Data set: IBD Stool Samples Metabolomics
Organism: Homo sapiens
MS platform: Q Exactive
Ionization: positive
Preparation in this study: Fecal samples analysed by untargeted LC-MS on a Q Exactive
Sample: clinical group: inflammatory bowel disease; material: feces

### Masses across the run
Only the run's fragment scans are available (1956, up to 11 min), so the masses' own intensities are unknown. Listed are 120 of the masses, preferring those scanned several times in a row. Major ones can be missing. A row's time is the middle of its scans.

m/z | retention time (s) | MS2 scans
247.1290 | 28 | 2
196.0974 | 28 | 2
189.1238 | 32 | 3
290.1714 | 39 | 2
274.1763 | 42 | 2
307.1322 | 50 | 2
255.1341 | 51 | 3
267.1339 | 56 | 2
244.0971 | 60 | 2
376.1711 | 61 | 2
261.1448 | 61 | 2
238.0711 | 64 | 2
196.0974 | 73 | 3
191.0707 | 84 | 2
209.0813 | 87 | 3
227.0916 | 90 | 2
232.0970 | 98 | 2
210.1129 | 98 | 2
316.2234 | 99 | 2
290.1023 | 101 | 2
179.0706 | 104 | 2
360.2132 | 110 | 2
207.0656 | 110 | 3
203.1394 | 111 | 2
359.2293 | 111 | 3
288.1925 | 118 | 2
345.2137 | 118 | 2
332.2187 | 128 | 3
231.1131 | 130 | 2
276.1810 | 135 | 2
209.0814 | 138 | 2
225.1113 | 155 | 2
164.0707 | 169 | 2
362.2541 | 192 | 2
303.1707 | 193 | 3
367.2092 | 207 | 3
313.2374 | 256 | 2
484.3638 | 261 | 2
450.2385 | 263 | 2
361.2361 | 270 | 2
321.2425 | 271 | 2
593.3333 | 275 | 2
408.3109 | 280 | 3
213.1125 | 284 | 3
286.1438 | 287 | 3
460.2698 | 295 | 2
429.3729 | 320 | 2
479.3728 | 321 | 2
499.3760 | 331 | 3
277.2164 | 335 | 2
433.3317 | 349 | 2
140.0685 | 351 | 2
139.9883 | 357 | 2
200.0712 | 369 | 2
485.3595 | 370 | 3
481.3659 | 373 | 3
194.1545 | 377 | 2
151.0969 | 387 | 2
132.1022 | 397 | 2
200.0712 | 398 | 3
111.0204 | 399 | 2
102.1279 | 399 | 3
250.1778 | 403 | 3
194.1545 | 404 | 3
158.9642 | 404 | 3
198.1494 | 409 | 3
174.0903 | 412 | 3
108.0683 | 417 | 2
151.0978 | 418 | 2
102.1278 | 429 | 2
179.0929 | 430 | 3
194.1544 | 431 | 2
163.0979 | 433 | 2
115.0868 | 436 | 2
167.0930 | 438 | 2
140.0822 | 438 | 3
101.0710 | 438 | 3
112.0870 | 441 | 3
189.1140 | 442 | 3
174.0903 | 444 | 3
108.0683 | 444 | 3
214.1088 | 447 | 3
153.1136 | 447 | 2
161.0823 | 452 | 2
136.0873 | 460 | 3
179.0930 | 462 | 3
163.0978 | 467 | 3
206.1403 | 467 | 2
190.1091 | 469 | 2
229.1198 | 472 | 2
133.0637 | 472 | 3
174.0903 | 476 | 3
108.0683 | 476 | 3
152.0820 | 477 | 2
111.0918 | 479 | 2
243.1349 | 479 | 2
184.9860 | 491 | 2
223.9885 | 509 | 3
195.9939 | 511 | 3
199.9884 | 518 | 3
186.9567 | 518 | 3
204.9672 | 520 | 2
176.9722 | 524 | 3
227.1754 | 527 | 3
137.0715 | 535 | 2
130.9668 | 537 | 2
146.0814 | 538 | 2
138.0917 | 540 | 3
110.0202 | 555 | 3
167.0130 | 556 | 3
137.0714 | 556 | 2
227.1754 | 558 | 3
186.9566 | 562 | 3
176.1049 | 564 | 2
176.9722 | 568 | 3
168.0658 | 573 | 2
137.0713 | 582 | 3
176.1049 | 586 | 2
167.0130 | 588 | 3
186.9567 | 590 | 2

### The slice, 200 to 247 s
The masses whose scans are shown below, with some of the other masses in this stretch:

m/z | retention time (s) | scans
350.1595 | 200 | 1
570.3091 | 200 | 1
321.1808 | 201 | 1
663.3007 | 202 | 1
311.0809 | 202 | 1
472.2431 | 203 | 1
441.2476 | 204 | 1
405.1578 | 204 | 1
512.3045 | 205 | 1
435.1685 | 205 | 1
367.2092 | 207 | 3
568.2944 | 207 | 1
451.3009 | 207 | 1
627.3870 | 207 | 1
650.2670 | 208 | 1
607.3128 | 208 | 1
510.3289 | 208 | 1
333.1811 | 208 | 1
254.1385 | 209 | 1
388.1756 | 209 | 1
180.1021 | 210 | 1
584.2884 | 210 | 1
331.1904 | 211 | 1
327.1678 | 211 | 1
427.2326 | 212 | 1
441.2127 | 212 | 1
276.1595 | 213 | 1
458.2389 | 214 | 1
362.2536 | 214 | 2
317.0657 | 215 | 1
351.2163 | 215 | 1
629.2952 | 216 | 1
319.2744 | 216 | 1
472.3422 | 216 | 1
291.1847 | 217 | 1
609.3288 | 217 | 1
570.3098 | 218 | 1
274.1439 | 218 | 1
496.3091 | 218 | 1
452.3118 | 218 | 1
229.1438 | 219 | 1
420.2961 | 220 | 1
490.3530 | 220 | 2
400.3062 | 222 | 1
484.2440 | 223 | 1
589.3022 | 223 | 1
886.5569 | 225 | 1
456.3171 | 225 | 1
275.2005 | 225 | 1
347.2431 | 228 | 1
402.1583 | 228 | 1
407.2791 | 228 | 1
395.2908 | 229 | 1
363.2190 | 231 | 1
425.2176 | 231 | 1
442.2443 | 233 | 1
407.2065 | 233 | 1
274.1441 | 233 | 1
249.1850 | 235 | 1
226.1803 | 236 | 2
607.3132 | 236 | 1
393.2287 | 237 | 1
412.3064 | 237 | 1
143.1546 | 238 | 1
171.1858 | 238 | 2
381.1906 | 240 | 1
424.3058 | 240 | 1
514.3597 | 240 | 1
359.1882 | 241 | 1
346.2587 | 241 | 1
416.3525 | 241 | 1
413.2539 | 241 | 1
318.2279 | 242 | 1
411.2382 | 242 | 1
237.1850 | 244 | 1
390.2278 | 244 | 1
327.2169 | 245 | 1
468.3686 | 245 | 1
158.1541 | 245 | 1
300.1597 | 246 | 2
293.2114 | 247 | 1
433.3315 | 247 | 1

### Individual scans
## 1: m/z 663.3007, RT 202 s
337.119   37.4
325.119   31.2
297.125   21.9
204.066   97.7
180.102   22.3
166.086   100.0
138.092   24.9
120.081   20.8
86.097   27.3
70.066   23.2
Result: C35H43N4O9+; most likely C35H42N4O9 as [M+H]+. No structure assigned.
Peak formulas, by exact mass:
  m/z 70.066 C4H8N+
  m/z 86.097 C5H12N+
  m/z 120.081 C8H10N+
  m/z 138.092 C8H12NO+
  m/z 166.086 C9H12NO2+
  m/z 180.102 C10H14NO2+
  m/z 204.066 C11H10NO3+
  m/z 325.119 C18H17N2O4+
  m/z 337.119 C19H17N2O4+
Candidates for C35H42N4O9 [M+H]+, with the chance of each:
  0.13 COC(=O)C1C(=O)c2c([nH]c(Cc3[nH]c(C=O)c(C)c3CCO)c2C)C1c1[nH]c(CC2NC(=O)C(CCO)=C2C)c(C)c1CCC(=O)O (in silico)
  0.03 CC(=O)CCc1c(C2c3[nH]c(Cc4[nH]c(C=O)c(C)c4CCO)c(C)c3C(=O)C2C(=O)O)[nH]c(CC2NC(=O)C(C(O)CO)=C2C)c1C
  0.84 other

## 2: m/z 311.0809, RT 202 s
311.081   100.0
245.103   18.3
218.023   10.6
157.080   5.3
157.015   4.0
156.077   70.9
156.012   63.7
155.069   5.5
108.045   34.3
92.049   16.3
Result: Sulfadimethoxine, C12H14N4O4S, [M+H]+, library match (level 2). SMILES COc1cc(NS(=O)(=O)c2ccc(N)cc2)nc(OC)n1 Ambiguous: Sulfadoxine (COc1ncnc(NS(=O)(=O)c2ccc(N)cc2)c1OC) fits too.
Peak formulas, by exact mass:
  m/z 92.049 C6H6N+
  m/z 108.045 C6H6NO+
  m/z 156.012 C6H6NO2S+
  m/z 156.077 C6H10N3O2+
  m/z 218.023 C6H8N3O4S+
  m/z 245.103 C12H13N4O2+
  m/z 311.081 precursor

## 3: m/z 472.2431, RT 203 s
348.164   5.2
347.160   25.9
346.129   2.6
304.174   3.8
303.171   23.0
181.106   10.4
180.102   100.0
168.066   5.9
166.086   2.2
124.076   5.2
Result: Small ions: 168.066 C8H10NO3+, 124.076 C7H10NO+. Formula: undetermined. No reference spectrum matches.

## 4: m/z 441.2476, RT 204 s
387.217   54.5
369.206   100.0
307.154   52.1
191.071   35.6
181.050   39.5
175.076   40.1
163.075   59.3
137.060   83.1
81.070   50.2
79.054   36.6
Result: Mass differences fit 3 H2O to 387.217. Small ions: 137.060 C8H9O2+, 81.070 C6H9+, 79.054 C6H7+. Formula: undetermined. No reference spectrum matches.

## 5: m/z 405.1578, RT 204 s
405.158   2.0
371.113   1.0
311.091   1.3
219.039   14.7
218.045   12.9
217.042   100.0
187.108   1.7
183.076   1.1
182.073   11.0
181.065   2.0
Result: C21H26ClN2O4+; most likely C21H25ClN2O4 as [M+H]+. No structure assigned.
Peak formulas, by exact mass:
  m/z 182.073 C10H13ClN+
  m/z 217.042 C13H10ClO+
  m/z 405.158 precursor
Candidates for C21H25ClN2O4 [M+H]+, with the chance of each:
  0.14 O=C(O)COCCN1CCN(C(c2ccc(Cl)cc2)c2cccc(O)c2)CC1 (in silico)
  0.08 O=C(O)COCCN1CCN(C(c2ccccc2)c2ccc(Cl)c(O)c2)CC1 (in silico)
  0.78 other

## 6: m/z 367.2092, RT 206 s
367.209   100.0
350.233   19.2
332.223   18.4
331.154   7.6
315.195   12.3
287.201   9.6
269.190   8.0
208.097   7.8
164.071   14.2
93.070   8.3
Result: Small ions: 93.070 C7H9+. Formula: undetermined. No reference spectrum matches.

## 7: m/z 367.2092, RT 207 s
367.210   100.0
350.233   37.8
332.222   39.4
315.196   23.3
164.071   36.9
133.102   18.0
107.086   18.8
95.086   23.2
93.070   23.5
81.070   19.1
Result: Small ions: 133.102 C10H13+, 107.086 C8H11+, 95.086 C7H11+, 93.070 C7H9+, 81.070 C6H9+. Formula: undetermined. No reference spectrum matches.

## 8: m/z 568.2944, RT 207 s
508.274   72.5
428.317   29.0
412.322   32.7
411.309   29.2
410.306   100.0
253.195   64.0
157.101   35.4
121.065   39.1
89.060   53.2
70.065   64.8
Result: C29H46NO8S+; most likely C29H45NO8S as [M+H]+. No structure assigned.
Peak formulas, by exact mass:
  m/z 70.065 C4H8N+
  m/z 121.065 C8H9O+
  m/z 157.101 C12H13+
  m/z 253.195 C19H25+
  m/z 410.306 C27H40NO2+
  m/z 412.322 C27H42NO2+
  m/z 428.317 C27H42NO3+
  m/z 508.274 C27H42NO6S+

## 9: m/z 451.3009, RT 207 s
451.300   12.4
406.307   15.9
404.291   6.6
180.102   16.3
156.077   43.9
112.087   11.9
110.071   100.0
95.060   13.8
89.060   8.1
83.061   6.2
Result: Small ions: 156.077 C6H10N3O2+, 112.087 C5H10N3+, 110.071 C5H8N3+, 95.060 C5H7N2+, 89.060 C4H9O2+, 83.061 C4H7N2+. Formula: undetermined. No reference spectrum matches.

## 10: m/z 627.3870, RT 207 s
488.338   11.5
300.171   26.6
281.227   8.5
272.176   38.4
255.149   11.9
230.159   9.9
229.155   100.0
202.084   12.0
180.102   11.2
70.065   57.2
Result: C33H51N6O6+; most likely C33H50N6O6 as [M+H]+. No structure assigned.
Peak formulas, by exact mass:
  m/z 70.065 C4H8N+
  m/z 180.102 C10H14NO2+
  m/z 229.155 C11H21N2O3+
  m/z 255.149 C16H19N2O+
  m/z 272.176 C16H22N3O+
  m/z 281.227 C21H29+
  m/z 300.171 C17H22N3O2+

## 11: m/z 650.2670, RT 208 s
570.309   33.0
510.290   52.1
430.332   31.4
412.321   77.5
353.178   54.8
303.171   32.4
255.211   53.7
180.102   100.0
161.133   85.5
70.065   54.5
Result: Mass differences fit SO3 to 570.309. Small ions: 161.133 C12H17+, 70.065 C4H8N+. Formula: undetermined. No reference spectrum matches.

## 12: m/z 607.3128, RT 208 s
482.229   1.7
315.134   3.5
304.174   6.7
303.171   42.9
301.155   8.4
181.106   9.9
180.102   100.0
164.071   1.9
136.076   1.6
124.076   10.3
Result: Best ion formula, uncertain: C33H43N4O7+. Class: Tetrapyrroles and derivatives.
Peak formulas, by exact mass:
  m/z 124.076 C7H10NO+
  m/z 180.102 C10H14NO2+
  m/z 301.155 C17H21N2O3+
  m/z 303.171 C17H23N2O3+

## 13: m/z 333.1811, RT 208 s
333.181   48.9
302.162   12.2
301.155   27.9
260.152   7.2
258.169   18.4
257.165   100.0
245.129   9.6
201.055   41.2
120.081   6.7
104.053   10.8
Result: C18H25N2O4+; most likely C18H24N2O4 as [M+H]+. No structure assigned.
Peak formulas, by exact mass:
  m/z 120.081 C8H10N+
  m/z 201.055 C12H9O3+
  m/z 245.129 C14H17N2O2+
  m/z 257.165 C16H21N2O+
  m/z 301.155 C17H21N2O3+
  m/z 333.181 precursor

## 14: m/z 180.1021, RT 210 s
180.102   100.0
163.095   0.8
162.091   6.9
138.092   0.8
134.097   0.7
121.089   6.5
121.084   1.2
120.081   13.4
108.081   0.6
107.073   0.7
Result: Ion formula C10H14NO2+; adduct and structure open.
Peak formulas, by exact mass:
  m/z 108.081 C7H10N+
  m/z 120.081 C8H10N+
  m/z 121.089 C8H11N+•
  m/z 134.097 C9H12N+
  m/z 138.092 C8H12NO+
  m/z 162.091 C10H12NO+
  m/z 180.102 precursor

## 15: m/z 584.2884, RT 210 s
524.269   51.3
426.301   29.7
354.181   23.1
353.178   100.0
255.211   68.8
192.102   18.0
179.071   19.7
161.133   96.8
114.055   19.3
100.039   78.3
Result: Mass differences fit C2H4O2 to 524.269. Small ions: 161.133 C12H17+, 114.055 C5H8NO2+, 100.039 C4H6NO2+. Formula: undetermined. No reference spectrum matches.

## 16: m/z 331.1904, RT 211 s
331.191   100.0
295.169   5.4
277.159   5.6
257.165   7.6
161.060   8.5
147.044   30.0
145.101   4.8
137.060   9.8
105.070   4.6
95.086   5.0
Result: Ion formula C20H27O4+; adduct and structure open.
Peak formulas, by exact mass:
  m/z 95.086 C7H11+
  m/z 105.070 C8H9+
  m/z 137.060 C8H9O2+
  m/z 145.101 C11H13+
  m/z 147.044 C9H7O2+
  m/z 161.060 C10H9O2+
  m/z 277.159 C20H21O+
  m/z 295.169 C20H23O2+
  m/z 331.191 precursor

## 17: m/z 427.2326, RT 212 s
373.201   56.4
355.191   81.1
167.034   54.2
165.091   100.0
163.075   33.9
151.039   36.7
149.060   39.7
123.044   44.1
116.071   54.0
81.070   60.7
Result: Mass differences fit 3 H2O to 373.201. Small ions: 165.091 C10H13O2+, 123.044 C7H7O2+, 116.071 C5H10NO2+, 81.070 C6H9+. Formula: undetermined. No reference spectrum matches.

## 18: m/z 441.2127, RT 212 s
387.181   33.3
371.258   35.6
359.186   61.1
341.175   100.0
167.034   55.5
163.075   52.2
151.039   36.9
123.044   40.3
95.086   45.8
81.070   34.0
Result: Mass differences fit 3 H2O to 387.181. Small ions: 123.044 C7H7O2+, 95.086 C7H11+, 81.070 C6H9+. Formula: undetermined. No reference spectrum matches.

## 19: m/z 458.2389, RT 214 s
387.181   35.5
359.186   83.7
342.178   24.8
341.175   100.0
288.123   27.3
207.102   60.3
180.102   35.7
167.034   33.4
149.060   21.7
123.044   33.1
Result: Candidate ion formulas, none certain: C22H36NO9+, score 0.69. Top candidate: [M+NH4]+ of C22H32O9. If C22H36NO9+: peaks explained: 387.181 C22H27O6+, 359.186 C21H27O5+, 341.175 C21H25O4+, 207.102 C12H15O3+, 180.102 C10H14NO2+, 167.034 C8H7O4+, 149.060 C9H9O2+, 123.044 C7H7O2+. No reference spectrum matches.

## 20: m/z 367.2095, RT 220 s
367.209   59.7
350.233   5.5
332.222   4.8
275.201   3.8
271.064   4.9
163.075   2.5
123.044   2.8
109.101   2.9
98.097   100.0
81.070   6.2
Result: Ion formula C18H32NaO6+; adduct and structure open. This ion alone may not settle the call. Some main peaks are unassigned, so the spectrum may be mixed.

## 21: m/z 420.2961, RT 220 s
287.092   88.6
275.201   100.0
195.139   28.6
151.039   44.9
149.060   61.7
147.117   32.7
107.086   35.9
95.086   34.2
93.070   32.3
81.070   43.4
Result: A weak lead: MG 18:2;O3, C21H38O7, [M+NH4]+.
Peak formulas, by exact mass:
  m/z 81.070 C6H9+
  m/z 93.070 C7H9+
  m/z 95.086 C7H11+
  m/z 107.086 C8H11+
  m/z 147.117 C11H15+
  m/z 149.060 C9H9O2+
  m/z 151.039 C8H7O3+
  m/z 195.139 C12H19O2+
  m/z 275.201 C18H27O2+

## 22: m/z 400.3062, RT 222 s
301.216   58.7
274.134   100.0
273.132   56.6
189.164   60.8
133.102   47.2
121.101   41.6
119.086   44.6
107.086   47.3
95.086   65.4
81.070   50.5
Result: Ion formula C22H42NO5+; adduct and structure open.
Peak formulas, by exact mass:
  m/z 81.070 C6H9+
  m/z 95.086 C7H11+
  m/z 107.086 C8H11+
  m/z 119.086 C9H11+
  m/z 121.101 C9H13+
  m/z 133.102 C10H13+
  m/z 189.164 C14H21+
  m/z 301.216 C20H29O2+

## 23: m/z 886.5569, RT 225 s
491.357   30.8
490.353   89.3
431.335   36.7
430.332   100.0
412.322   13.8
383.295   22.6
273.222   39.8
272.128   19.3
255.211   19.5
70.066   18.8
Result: Small ions: 70.066 C4H8N+. Formula: undetermined. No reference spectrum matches.

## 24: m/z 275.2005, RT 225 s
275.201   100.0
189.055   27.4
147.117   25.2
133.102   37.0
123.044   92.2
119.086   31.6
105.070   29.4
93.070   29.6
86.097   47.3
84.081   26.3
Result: Small ions: 147.117 C11H15+, 133.102 C10H13+, 123.044 C7H7O2+, 119.086 C9H11+, 105.070 C8H9+, 93.070 C7H9+, 86.097 C5H12N+, 84.081 C5H10N+. Formula: undetermined. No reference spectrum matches.

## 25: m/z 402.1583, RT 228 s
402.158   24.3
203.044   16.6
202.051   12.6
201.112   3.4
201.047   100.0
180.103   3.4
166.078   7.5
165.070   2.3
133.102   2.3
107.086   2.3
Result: C21H25ClN3O3+; most likely C21H24ClN3O3 as [M+H]+. No structure assigned.
Peak formulas, by exact mass:
  m/z 201.047 C13H10Cl+
  m/z 402.158 precursor
Candidates for C21H24ClN3O3 [M+H]+, with the chance of each:
  0.09 O=C(O)CNC(=O)CN1CCN(C(c2ccccc2)c2ccc(Cl)cc2)CC1 (in silico)
  0.04 O=C(O)NCC(=O)N1CCCN(C(c2ccccc2)c2ccc(Cl)cc2)CC1
  0.87 other

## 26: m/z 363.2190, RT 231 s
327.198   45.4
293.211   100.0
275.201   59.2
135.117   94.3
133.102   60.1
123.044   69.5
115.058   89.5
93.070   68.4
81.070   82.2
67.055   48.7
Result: Mass differences fit 2 H2O to 327.198. Small ions: 135.117 C10H15+, 133.102 C10H13+, 123.044 C7H7O2+, 93.070 C7H9+, 81.070 C6H9+, 67.055 C5H7+. Formula: undetermined. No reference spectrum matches.

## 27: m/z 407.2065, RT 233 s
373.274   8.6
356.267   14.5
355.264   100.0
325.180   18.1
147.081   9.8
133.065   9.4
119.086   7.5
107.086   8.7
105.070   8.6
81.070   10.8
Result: Best ion formula, uncertain: C22H31O7+. Some main peaks are unassigned, so the spectrum may be mixed.

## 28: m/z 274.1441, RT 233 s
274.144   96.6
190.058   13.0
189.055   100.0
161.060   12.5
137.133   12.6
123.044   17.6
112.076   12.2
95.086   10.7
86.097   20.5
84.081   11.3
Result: [M+H]+ of C16H19NO3; best candidate, uncertain: O=C(C=CC=Cc1ccc(O)c(O)c1)N1CCCCC1.
Peak formulas, by exact mass:
  m/z 84.081 C5H10N+
  m/z 86.097 C5H12N+
  m/z 95.086 C7H11+
  m/z 112.076 C6H10NO+
  m/z 123.044 C7H7O2+
  m/z 137.133 C10H17+
  m/z 161.060 C10H9O2+
  m/z 189.055 C11H9O3+
  m/z 274.144 precursor
Candidates for C16H19NO3 [M+H]+, with the chance of each:
  0.63 O=C(C=CC=Cc1ccc(O)c(O)c1)N1CCCCC1
  0.37 other

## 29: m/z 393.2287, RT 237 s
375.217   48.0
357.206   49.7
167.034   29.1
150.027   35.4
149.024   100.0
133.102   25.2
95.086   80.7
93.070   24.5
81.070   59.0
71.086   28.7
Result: Candidate ion formulas, none certain: C22H33O6+, score 0.74. If C22H33O6+: assigned product ions: 375.217 C22H31O5+, 357.206 C22H29O4+, 167.034 C8H7O4+, 149.024 C8H5O3+, 133.102 C10H13+, 95.086 C7H11+, 93.070 C7H9+, 81.070 C6H9+, 71.086 C5H11+. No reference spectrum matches.

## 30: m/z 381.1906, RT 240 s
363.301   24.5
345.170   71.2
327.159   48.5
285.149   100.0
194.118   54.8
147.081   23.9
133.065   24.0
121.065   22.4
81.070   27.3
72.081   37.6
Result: Mass differences fit 2 H2O to 345.170, 3 H2O to 327.159. Small ions: 121.065 C8H9O+, 81.070 C6H9+, 72.081 C4H10N+. Formula: undetermined. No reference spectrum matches.

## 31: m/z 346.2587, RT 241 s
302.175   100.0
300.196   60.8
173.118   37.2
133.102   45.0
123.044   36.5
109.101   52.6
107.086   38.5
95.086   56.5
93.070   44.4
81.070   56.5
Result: C18H36NO5+; most likely C18H32O5 as [M+NH4]+. No structure assigned. A better scan would help confirm this.
Peak formulas, by exact mass:
  m/z 81.070 C6H9+
  m/z 93.070 C7H9+
  m/z 95.086 C7H11+
  m/z 107.086 C8H11+
  m/z 109.101 C8H13+
  m/z 123.044 C7H7O2+
  m/z 133.102 C10H13+
  m/z 173.118 C9H17O3+

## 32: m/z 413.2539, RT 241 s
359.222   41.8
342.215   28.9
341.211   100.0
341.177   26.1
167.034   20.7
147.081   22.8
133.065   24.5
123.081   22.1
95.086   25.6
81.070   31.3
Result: Best ion formula, uncertain: C22H37O7+.
Peak formulas, by exact mass:
  m/z 81.070 C6H9+
  m/z 95.086 C7H11+
  m/z 123.081 C8H11O+
  m/z 133.065 C9H9O+
  m/z 147.081 C10H11O+
  m/z 167.034 C8H7O4+
  m/z 341.211 C22H29O3+
  m/z 359.222 C22H31O4+

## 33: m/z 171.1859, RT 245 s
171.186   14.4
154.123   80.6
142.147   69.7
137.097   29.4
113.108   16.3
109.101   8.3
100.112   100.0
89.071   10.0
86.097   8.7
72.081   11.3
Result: C10H23N2+; most likely C10H22N2 as [M+H]+. No structure assigned.
Peak formulas, by exact mass:
  m/z 72.081 C4H10N+
  m/z 86.097 C5H12N+
  m/z 100.112 C6H14N+
  m/z 113.108 C6H13N2+
  m/z 171.186 precursor

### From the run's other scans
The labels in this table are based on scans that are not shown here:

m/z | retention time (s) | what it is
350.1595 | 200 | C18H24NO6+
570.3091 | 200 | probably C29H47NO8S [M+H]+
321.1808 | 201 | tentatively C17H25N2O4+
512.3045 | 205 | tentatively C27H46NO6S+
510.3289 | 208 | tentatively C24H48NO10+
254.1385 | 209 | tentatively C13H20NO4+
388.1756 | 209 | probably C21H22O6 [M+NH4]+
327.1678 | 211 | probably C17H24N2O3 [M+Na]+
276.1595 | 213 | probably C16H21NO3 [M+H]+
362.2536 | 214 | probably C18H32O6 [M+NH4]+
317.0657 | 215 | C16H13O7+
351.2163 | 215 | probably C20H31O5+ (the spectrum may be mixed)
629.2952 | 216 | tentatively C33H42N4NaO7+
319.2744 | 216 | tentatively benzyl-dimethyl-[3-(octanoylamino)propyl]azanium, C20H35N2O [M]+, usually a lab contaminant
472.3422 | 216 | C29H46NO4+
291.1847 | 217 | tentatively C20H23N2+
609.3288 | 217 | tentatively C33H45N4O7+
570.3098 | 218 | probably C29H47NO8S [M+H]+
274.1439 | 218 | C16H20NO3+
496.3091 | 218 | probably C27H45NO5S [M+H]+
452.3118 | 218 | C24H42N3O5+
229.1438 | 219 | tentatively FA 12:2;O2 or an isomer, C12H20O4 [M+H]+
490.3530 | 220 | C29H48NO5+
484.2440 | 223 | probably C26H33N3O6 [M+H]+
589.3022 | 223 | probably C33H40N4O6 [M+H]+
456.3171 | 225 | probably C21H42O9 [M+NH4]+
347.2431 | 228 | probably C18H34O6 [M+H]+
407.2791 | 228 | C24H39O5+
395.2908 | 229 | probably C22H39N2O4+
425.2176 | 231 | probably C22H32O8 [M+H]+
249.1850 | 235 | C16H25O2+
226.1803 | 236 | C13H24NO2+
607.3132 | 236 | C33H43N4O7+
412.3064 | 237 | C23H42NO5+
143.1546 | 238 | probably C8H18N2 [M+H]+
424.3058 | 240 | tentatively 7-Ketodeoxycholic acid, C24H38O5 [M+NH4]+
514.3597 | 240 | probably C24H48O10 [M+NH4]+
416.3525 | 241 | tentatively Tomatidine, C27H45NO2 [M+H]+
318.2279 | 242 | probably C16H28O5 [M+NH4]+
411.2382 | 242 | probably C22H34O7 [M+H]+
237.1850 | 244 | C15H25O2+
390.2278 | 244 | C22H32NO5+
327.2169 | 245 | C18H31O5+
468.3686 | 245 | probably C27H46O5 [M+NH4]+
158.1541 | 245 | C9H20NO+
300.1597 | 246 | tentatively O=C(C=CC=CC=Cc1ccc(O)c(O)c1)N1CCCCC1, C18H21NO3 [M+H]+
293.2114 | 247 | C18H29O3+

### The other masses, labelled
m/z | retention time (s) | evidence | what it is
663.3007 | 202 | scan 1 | probably C35H42N4O9 [M+H]+
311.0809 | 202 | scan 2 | putatively Sulfadimethoxine or an isomer, C12H14N4O4S [M+H]+, often an added standard
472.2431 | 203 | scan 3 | unknown
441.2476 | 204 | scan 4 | unknown
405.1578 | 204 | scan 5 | probably C21H25ClN2O4 [M+H]+
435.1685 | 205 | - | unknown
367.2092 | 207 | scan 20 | probably C18H32NaO6+ (the spectrum may be mixed)
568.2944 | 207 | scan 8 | probably C29H45NO8S [M+H]+
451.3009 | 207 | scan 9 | unknown
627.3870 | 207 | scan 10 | probably C33H50N6O6 [M+H]+
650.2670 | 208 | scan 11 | unknown
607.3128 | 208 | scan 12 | tentatively C33H43N4O7+
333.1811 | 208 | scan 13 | probably C18H24N2O4 [M+H]+
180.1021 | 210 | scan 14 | C10H14NO2+
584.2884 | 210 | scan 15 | unknown
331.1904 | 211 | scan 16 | C20H27O4+
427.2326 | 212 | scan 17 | unknown
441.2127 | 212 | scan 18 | unknown
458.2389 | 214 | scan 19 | unknown
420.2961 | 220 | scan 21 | tentatively MG 18:2;O3, C21H38O7 [M+NH4]+
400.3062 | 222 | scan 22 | C22H42NO5+
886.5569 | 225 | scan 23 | unknown
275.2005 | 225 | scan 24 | unknown
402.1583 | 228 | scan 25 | probably C21H24ClN3O3 [M+H]+
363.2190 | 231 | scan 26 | unknown
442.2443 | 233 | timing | probably [M+NH4]+ of the molecule that gives 425.2176 (C22H32O8)
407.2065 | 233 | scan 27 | tentatively C22H31O7+ (the spectrum may be mixed)
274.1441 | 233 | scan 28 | tentatively O=C(C=CC=Cc1ccc(O)c(O)c1)N1CCCCC1, C16H19NO3 [M+H]+
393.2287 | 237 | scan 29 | unknown
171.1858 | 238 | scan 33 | probably C10H22N2 [M+H]+
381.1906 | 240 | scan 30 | unknown
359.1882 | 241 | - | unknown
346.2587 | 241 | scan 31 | probably C18H32O5 [M+NH4]+
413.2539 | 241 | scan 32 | tentatively C22H37O7+
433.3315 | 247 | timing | probably [M+H-H2O]+ of the molecule that gives 468.3686 (C27H46O5)

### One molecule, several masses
- At 231 s, 2 masses probably come from one molecule, C22H32O8: 425.2176 [M+H]+ and 442.2443 [M+NH4]+.
- At 245 s, 2 masses probably come from one molecule, C27H46O5: 468.3686 [M+NH4]+ and 433.3315 [M+H-H2O]+.